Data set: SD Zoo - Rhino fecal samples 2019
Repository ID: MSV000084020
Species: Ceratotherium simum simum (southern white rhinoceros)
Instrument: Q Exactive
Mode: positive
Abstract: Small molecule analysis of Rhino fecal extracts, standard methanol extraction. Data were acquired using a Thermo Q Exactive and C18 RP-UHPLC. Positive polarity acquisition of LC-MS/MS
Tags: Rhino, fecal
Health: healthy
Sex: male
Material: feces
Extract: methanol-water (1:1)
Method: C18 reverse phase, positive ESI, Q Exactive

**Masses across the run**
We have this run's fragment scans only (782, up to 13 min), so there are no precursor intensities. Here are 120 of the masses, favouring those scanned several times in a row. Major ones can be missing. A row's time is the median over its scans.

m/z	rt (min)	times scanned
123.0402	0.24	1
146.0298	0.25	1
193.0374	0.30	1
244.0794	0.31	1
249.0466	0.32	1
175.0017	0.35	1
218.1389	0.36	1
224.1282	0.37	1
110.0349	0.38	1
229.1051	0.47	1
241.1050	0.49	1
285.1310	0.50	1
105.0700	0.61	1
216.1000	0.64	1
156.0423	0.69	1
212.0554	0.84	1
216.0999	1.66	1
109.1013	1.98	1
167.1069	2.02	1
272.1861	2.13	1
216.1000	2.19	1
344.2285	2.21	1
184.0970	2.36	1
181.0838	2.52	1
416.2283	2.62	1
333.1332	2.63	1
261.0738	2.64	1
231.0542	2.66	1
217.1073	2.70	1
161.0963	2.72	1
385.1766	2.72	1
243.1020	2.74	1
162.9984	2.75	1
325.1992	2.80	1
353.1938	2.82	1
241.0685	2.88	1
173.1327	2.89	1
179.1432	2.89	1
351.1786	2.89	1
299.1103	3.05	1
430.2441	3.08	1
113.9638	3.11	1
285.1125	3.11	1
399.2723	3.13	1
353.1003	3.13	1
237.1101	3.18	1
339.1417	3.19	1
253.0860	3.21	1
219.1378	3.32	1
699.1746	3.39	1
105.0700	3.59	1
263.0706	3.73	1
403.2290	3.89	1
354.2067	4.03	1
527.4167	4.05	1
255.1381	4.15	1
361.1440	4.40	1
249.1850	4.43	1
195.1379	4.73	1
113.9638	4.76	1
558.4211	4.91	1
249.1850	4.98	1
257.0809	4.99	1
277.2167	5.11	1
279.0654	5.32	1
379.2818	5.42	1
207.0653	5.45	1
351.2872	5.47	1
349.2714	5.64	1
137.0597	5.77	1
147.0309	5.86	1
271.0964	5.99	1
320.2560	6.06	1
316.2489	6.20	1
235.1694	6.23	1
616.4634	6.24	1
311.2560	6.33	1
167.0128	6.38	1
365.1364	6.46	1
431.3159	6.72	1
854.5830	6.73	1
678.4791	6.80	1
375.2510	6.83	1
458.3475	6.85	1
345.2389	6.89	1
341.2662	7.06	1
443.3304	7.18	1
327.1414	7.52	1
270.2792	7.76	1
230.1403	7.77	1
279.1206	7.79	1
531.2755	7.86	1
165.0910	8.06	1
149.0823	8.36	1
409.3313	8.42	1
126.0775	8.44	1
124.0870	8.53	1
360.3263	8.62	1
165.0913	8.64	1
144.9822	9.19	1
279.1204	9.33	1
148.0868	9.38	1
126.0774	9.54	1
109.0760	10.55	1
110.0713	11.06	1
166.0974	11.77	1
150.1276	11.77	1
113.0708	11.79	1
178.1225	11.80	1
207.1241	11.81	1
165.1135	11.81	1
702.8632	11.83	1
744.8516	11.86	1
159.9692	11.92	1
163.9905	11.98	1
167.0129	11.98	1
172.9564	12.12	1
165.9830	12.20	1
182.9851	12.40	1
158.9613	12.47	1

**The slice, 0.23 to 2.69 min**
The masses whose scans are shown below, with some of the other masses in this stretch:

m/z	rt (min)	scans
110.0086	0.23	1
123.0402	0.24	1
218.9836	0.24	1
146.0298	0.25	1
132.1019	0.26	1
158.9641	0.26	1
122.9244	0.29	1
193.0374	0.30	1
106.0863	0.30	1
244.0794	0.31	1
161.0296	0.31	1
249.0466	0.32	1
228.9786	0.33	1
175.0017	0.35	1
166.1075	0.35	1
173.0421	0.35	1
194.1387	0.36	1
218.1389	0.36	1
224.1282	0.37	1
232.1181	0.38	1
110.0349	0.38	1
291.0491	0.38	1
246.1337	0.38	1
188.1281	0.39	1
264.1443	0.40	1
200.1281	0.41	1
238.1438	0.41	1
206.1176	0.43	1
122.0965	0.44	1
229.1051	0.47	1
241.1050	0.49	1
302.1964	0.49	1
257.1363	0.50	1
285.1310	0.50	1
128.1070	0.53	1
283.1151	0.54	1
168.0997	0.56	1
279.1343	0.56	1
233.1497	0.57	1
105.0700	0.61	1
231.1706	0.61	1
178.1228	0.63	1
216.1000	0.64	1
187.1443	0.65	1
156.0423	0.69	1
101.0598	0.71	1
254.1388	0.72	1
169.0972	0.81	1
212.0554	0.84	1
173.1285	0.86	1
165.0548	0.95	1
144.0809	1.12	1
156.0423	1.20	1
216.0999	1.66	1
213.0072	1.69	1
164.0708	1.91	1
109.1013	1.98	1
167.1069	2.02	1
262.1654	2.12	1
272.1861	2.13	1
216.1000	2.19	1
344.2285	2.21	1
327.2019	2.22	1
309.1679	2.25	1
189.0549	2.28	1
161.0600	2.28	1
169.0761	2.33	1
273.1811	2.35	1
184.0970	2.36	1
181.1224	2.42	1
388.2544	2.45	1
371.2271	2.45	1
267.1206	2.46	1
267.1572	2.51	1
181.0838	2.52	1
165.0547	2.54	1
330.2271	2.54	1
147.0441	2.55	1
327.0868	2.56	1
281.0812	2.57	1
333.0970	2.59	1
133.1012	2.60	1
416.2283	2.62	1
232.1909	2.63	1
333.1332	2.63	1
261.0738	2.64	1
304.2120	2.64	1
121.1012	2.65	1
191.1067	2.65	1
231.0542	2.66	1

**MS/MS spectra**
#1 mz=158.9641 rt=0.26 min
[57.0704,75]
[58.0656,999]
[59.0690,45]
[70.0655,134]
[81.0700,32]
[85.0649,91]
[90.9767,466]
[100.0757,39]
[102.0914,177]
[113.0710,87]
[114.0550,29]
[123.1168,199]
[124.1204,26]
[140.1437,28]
Likely salt cluster ion. This scan alone may not settle the call. Confidence 0.77.

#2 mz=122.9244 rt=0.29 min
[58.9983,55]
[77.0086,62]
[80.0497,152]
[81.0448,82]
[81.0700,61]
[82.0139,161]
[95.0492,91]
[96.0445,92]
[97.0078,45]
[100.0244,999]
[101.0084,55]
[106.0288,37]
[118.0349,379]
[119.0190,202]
No annotation.

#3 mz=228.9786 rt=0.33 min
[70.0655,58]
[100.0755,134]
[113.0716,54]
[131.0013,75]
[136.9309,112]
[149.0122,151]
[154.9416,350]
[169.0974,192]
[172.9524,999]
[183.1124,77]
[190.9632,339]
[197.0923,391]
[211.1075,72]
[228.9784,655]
Neutral losses: HPO3 to 149.0122.

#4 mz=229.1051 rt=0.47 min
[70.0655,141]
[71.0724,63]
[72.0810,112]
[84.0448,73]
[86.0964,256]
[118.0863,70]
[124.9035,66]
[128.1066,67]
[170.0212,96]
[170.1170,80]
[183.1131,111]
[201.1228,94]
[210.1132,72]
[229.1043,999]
Fragments with one fitting formula: 118.0863 C5H12NO2+, 86.0964 C5H12N+, 84.0448 C4H6NO+, 72.0810 C4H10N+, 70.0655 C4H8N+.

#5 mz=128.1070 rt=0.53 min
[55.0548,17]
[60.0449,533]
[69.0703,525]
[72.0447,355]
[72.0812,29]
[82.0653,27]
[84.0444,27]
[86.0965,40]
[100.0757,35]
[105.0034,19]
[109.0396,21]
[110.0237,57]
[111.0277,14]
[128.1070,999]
The ion is C7H14NO+. Confidence 1.00.

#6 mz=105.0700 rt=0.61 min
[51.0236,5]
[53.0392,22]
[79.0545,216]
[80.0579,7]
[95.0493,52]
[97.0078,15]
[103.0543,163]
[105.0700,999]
The ion is C8H9+. Confidence 1.00.

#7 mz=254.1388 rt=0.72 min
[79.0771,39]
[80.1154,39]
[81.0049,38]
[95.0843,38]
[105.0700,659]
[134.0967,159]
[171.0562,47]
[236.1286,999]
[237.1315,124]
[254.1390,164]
Likely formula C13H19NO4 ([M+H]+, ion C13H20NO4+). Confidence 0.96. Class: Benzene and substituted derivatives.

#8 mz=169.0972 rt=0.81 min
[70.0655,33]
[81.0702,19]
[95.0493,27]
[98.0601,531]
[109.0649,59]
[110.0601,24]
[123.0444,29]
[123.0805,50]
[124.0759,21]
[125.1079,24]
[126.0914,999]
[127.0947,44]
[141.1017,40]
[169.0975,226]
The ion is C8H13N2O2+. Confidence 1.00.

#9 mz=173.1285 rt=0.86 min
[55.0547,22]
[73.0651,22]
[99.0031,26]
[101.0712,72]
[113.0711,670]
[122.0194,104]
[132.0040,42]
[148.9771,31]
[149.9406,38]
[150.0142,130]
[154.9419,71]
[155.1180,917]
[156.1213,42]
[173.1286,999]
Likely formula C8H16N2O2 ([M+H]+, ion C8H17N2O2+). Confidence 0.98.
Structure candidates for C8H16N2O2 [M+H]+, most likely first:
- 1-(3-hydroxybutyl)-1,3-diazinan-2-one, CC(O)CCN1CCCNC1=O (21%)
- not listed (79%)

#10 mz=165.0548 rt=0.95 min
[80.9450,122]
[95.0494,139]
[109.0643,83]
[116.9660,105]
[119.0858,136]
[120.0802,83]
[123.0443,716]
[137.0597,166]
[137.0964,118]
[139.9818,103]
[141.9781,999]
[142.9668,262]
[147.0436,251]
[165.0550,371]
Neutral losses: H2O to 147.0436, CO to 137.0597, C2H2O to 123.0443. Ion formula probably C9H9O3+.

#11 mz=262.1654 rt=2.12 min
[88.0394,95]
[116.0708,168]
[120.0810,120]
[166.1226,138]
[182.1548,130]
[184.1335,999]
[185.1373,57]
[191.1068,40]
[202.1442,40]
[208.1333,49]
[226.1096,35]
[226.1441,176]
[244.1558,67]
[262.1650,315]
Likely formula C12H23NO5 ([M+H]+, ion C12H24NO5+). Confidence 1.00.

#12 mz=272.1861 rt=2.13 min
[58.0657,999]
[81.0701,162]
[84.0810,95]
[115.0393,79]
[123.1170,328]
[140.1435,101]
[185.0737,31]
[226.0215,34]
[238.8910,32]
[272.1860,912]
Likely formula C14H25NO4 ([M+H]+, ion C14H26NO4+). Confidence 0.98.
Structure candidates for C14H25NO4 [M+H]+, most likely first:
- COC(=O)CCC(=O)OC1CC(C)(C)NC(C)(C)C1 (25%)
- CC1(C)CC(OC(=O)CCCC(=O)O)CC(C)(C)N1 (23%)
- CC(CC(=O)OC1CC(C)(C)NC(C)(C)C1)C(=O)O (4%)
- not listed (48%)

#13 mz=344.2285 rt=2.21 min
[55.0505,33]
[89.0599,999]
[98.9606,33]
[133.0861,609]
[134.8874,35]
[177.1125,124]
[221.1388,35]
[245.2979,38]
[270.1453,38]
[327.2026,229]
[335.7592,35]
[M+NH4]+ of C14H30O8: heptaethylene glycol, OCCOCCOCCOCCOCCOCCOCCO. Confidence 0.95. Class: Organooxygen compounds.
Structure candidates for C14H30O8 [M+NH4]+, most likely first:
- heptaethylene glycol, OCCOCCOCCOCCOCCOCCOCCO (95%)
- not listed (5%)

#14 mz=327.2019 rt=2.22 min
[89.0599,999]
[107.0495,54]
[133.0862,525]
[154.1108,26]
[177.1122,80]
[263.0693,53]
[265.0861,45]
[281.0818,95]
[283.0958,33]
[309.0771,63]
Appears at about the same time as scan 13, and together they fit one molecule, C14H30O8, as [M+NH4]+ there and [M+H]+ here. [M+H]+ of C14H30O8: heptaethylene glycol, OCCOCCOCCOCCOCCOCCOCCO. Confidence 0.95.
Structure candidates for C14H30O8 [M+H]+, most likely first:
- heptaethylene glycol, OCCOCCOCCOCCOCCOCCOCCO (95%)
- not listed (5%)

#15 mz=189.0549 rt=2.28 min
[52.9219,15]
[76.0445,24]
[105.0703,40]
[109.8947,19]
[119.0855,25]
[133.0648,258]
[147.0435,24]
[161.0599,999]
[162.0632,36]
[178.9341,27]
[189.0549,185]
The ion is C11H9O3+. Confidence 1.00.

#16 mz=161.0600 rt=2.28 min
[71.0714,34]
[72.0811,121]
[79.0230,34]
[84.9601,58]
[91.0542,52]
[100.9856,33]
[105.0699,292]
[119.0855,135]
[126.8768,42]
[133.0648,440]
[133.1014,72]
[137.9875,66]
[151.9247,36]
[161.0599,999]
The ion is C10H9O2+. Confidence 1.00.

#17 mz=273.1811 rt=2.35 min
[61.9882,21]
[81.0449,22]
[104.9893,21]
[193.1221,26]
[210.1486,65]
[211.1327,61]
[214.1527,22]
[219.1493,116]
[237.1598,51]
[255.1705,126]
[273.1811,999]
The ion is C13H25N2O4+. Confidence 0.99.

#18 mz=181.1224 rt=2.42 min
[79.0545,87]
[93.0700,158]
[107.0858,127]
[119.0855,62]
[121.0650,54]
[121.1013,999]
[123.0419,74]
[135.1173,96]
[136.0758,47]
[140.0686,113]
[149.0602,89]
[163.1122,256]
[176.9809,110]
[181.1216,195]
The ion is C11H17O2+. Confidence 1.00.

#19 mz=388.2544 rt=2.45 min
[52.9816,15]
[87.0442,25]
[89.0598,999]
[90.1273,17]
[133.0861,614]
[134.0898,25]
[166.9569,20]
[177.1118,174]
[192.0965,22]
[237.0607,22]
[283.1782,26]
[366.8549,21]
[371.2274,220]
[M+NH4]+ of C16H34O9: Octaethylene glycol, OCCOCCOCCOCCOCCOCCOCCOCCO. Confidence 0.90. Class: Organooxygen compounds.
Structure candidates for C16H34O9 [M+NH4]+, most likely first:
- Octaethylene glycol, OCCOCCOCCOCCOCCOCCOCCOCCO (90%)
- not listed (10%)

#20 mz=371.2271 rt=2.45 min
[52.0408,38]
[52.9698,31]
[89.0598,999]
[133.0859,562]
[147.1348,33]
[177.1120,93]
Appears at about the same time as scan 19, and the two masses fit one molecule, C16H34O9, as [M+NH4]+ there and [M+H]+ here. [M+H]+ of C16H34O9: Octaethylene glycol, OCCOCCOCCOCCOCCOCCOCCOCCO. Confidence 0.92.
Structure candidates for C16H34O9 [M+H]+, most likely first:
- Octaethylene glycol, OCCOCCOCCOCCOCCOCCOCCOCCO (92%)
- not listed (8%)

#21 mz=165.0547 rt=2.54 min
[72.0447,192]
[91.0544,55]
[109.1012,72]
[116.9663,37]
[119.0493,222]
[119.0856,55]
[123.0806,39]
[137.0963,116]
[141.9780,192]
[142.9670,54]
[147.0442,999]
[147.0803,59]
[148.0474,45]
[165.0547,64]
The ion is C9H9O3+. Confidence 1.00. Class: Cinnamic acids and derivatives.

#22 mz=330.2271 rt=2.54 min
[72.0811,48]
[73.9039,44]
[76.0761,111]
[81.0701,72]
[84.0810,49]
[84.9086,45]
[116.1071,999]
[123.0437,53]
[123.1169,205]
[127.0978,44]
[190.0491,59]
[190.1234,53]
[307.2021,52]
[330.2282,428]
Likely formula C17H31NO5 ([M+H]+, ion C17H32NO5+). Confidence 0.93.
Structure candidates for C17H31NO5 [M+H]+, most likely first:
- COCCN1C(C)(C)CC(OC(=O)CCCC(=O)O)CC1(C)C (in silico) (9%)
- COCCN1C(C)(C)CC(OC(=O)CCC(=O)OC)CC1(C)C (in silico) (6%)
- not listed (85%)

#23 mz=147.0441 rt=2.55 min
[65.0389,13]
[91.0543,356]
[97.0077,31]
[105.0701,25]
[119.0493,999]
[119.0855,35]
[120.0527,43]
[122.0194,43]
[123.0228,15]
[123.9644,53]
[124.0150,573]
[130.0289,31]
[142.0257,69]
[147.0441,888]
The ion is C9H7O2+. Confidence 1.00.

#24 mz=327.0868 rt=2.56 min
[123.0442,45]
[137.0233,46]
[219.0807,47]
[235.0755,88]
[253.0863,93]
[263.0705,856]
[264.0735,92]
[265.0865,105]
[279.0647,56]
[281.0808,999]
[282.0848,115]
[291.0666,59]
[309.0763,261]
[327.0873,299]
Likely formula C18H14O6 ([M+H]+, ion C18H15O6+). Confidence 0.74.

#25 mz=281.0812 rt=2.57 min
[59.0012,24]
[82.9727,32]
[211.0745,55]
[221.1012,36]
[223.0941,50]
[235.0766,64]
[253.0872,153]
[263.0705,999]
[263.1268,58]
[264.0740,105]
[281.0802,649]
Likely formula C17H12O4 ([M+H]+, ion C17H13O4+). Confidence 0.99.

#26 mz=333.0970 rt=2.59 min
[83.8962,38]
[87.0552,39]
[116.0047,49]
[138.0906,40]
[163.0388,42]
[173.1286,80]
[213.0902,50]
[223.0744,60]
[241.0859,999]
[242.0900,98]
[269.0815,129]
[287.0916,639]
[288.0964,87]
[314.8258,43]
Likely formula C17H16O7 ([M+H]+, ion C17H17O7+). Confidence 0.96.

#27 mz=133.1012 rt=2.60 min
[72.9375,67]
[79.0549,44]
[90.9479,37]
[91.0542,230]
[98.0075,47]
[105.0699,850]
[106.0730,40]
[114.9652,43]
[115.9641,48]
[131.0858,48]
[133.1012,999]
The ion is C10H13+. May be an in-source fragment. Confidence 1.00.

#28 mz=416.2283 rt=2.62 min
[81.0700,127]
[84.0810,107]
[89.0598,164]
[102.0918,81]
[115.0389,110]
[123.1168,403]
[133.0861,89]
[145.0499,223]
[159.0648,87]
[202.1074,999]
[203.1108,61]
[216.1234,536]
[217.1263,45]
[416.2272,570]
Likely formula C20H33NO8 ([M+H]+, ion C20H34NO8+). Confidence 0.95.

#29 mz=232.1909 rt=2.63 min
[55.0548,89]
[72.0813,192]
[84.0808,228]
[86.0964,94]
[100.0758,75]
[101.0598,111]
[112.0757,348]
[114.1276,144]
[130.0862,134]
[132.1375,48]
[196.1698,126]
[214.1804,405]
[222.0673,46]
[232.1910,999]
Likely formula C12H25NO3 ([M+H]+, ion C12H26NO3+). Confidence 0.98.

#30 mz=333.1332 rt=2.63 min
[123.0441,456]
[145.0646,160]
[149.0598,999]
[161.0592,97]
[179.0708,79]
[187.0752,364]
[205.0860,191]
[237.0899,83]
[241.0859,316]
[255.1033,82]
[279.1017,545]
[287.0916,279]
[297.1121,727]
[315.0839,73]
The ion is C18H21O6+. Confidence 1.00.

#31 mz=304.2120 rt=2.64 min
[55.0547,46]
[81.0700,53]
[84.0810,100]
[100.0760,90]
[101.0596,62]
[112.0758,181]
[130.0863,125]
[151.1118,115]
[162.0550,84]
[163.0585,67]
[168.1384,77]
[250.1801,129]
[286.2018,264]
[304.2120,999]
Likely formula C15H29NO5 ([M+H]+, ion C15H30NO5+). Confidence 0.98.
Structure candidates for C15H29NO5 [M+H]+, most likely first:
- O=C(O)CCCCCCCC(O)CNCCCCC(=O)O (in silico) (11%)
- not listed (89%)

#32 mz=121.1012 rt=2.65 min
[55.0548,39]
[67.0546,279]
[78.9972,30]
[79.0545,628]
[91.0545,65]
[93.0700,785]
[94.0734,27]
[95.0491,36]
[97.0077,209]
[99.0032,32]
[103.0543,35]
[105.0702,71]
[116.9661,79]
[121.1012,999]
The ion is C9H13+. Confidence 1.00.

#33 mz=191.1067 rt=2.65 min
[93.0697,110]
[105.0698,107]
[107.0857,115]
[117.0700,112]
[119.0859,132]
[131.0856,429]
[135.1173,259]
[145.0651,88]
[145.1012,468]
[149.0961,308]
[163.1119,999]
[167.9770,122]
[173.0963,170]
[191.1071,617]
The ion is C12H15O2+. Confidence 1.00.

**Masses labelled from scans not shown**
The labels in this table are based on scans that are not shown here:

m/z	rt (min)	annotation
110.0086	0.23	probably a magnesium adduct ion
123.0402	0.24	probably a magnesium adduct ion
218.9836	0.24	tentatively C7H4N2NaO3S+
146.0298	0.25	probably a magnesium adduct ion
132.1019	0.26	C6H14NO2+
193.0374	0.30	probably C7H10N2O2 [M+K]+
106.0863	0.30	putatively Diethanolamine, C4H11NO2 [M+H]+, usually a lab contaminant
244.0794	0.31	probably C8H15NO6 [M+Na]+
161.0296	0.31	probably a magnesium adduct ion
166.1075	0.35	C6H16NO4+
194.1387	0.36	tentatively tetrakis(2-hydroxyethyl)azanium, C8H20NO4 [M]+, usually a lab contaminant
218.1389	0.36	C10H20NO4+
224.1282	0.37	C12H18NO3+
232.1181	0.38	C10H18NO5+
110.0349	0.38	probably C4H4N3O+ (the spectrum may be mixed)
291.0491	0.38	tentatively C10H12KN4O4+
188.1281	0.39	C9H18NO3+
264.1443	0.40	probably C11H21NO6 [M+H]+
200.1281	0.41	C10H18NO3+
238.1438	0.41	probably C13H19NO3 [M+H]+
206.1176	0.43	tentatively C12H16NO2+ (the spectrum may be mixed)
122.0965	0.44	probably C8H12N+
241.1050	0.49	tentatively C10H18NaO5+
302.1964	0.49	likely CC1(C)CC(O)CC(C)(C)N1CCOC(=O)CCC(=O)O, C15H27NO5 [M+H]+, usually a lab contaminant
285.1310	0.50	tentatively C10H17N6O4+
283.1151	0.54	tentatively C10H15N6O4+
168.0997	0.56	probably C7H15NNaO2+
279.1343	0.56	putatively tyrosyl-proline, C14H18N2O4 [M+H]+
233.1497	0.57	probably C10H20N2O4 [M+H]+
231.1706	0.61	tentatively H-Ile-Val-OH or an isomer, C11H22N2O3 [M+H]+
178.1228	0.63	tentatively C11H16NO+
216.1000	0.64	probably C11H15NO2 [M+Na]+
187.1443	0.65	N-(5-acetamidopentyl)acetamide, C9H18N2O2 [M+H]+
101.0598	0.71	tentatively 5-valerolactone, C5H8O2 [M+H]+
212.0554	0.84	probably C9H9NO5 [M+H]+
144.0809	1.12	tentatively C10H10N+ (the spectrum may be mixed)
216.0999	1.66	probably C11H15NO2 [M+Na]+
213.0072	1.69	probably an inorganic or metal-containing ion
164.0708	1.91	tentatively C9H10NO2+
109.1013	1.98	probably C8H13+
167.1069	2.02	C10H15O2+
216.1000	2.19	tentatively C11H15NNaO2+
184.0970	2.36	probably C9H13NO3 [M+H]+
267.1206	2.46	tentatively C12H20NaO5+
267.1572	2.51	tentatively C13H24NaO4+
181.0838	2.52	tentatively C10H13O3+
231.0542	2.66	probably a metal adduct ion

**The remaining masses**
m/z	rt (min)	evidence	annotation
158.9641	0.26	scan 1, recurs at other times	probably a salt cluster ion (perhaps background, or a peak's tail)
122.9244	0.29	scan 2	unknown
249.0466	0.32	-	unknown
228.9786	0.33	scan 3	unknown
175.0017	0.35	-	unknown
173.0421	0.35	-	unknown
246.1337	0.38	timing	probably [M+H-H2O]+ of the molecule that gives 264.1443 (C11H21NO6)
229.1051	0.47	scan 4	unknown
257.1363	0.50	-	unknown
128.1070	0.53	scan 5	C7H14NO+
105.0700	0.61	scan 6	C8H9+
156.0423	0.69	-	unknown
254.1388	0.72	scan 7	probably C13H19NO4 [M+H]+
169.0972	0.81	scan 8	C8H13N2O2+
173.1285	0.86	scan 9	probably C8H16N2O2 [M+H]+
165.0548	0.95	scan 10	tentatively C9H9O3+
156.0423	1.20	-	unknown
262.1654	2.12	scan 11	probably C12H23NO5 [M+H]+
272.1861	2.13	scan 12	probably C14H25NO4 [M+H]+
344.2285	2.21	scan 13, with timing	probably [M+NH4]+ of the molecule that gives 327.2019 (heptaethylene glycol), usually a lab contaminant
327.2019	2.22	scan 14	heptaethylene glycol, C14H30O8 [M+H]+, usually a lab contaminant
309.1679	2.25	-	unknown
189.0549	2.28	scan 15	C11H9O3+
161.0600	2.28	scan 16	C10H9O2+
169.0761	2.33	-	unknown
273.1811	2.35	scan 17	C13H25N2O4+
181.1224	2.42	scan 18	C11H17O2+
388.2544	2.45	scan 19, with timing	probably [M+NH4]+ of the molecule that gives 371.2271 (Octaethylene glycol), usually a lab contaminant
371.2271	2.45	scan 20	Octaethylene glycol, C16H34O9 [M+H]+, usually a lab contaminant
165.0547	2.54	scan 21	C9H9O3+
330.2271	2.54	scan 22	probably C17H31NO5 [M+H]+
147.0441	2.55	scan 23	C9H7O2+
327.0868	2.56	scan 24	probably C18H14O6 [M+H]+
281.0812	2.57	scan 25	probably C17H12O4 [M+H]+
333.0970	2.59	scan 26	probably C17H16O7 [M+H]+
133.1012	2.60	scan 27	C10H13+
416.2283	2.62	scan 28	probably C20H33NO8 [M+H]+
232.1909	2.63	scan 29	probably C12H25NO3 [M+H]+
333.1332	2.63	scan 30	C18H21O6+
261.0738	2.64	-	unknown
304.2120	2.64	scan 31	probably C15H29NO5 [M+H]+
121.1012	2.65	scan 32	C9H13+
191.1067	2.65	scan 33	C12H15O2+

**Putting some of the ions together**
- At 0.40 min, 2 masses probably come from one molecule, C11H21NO6: 264.1443 [M+H]+ and 246.1337 [M+H-H2O]+.
- At 2.22 min, 2 masses probably come from one molecule, heptaethylene glycol (C14H30O8), usually a lab contaminant: 327.2019 [M+H]+ and 344.2285 [M+NH4]+.
- At 2.45 min, 2 masses probably come from one molecule, Octaethylene glycol (C16H34O9), usually a lab contaminant: 371.2271 [M+H]+ and 388.2544 [M+NH4]+.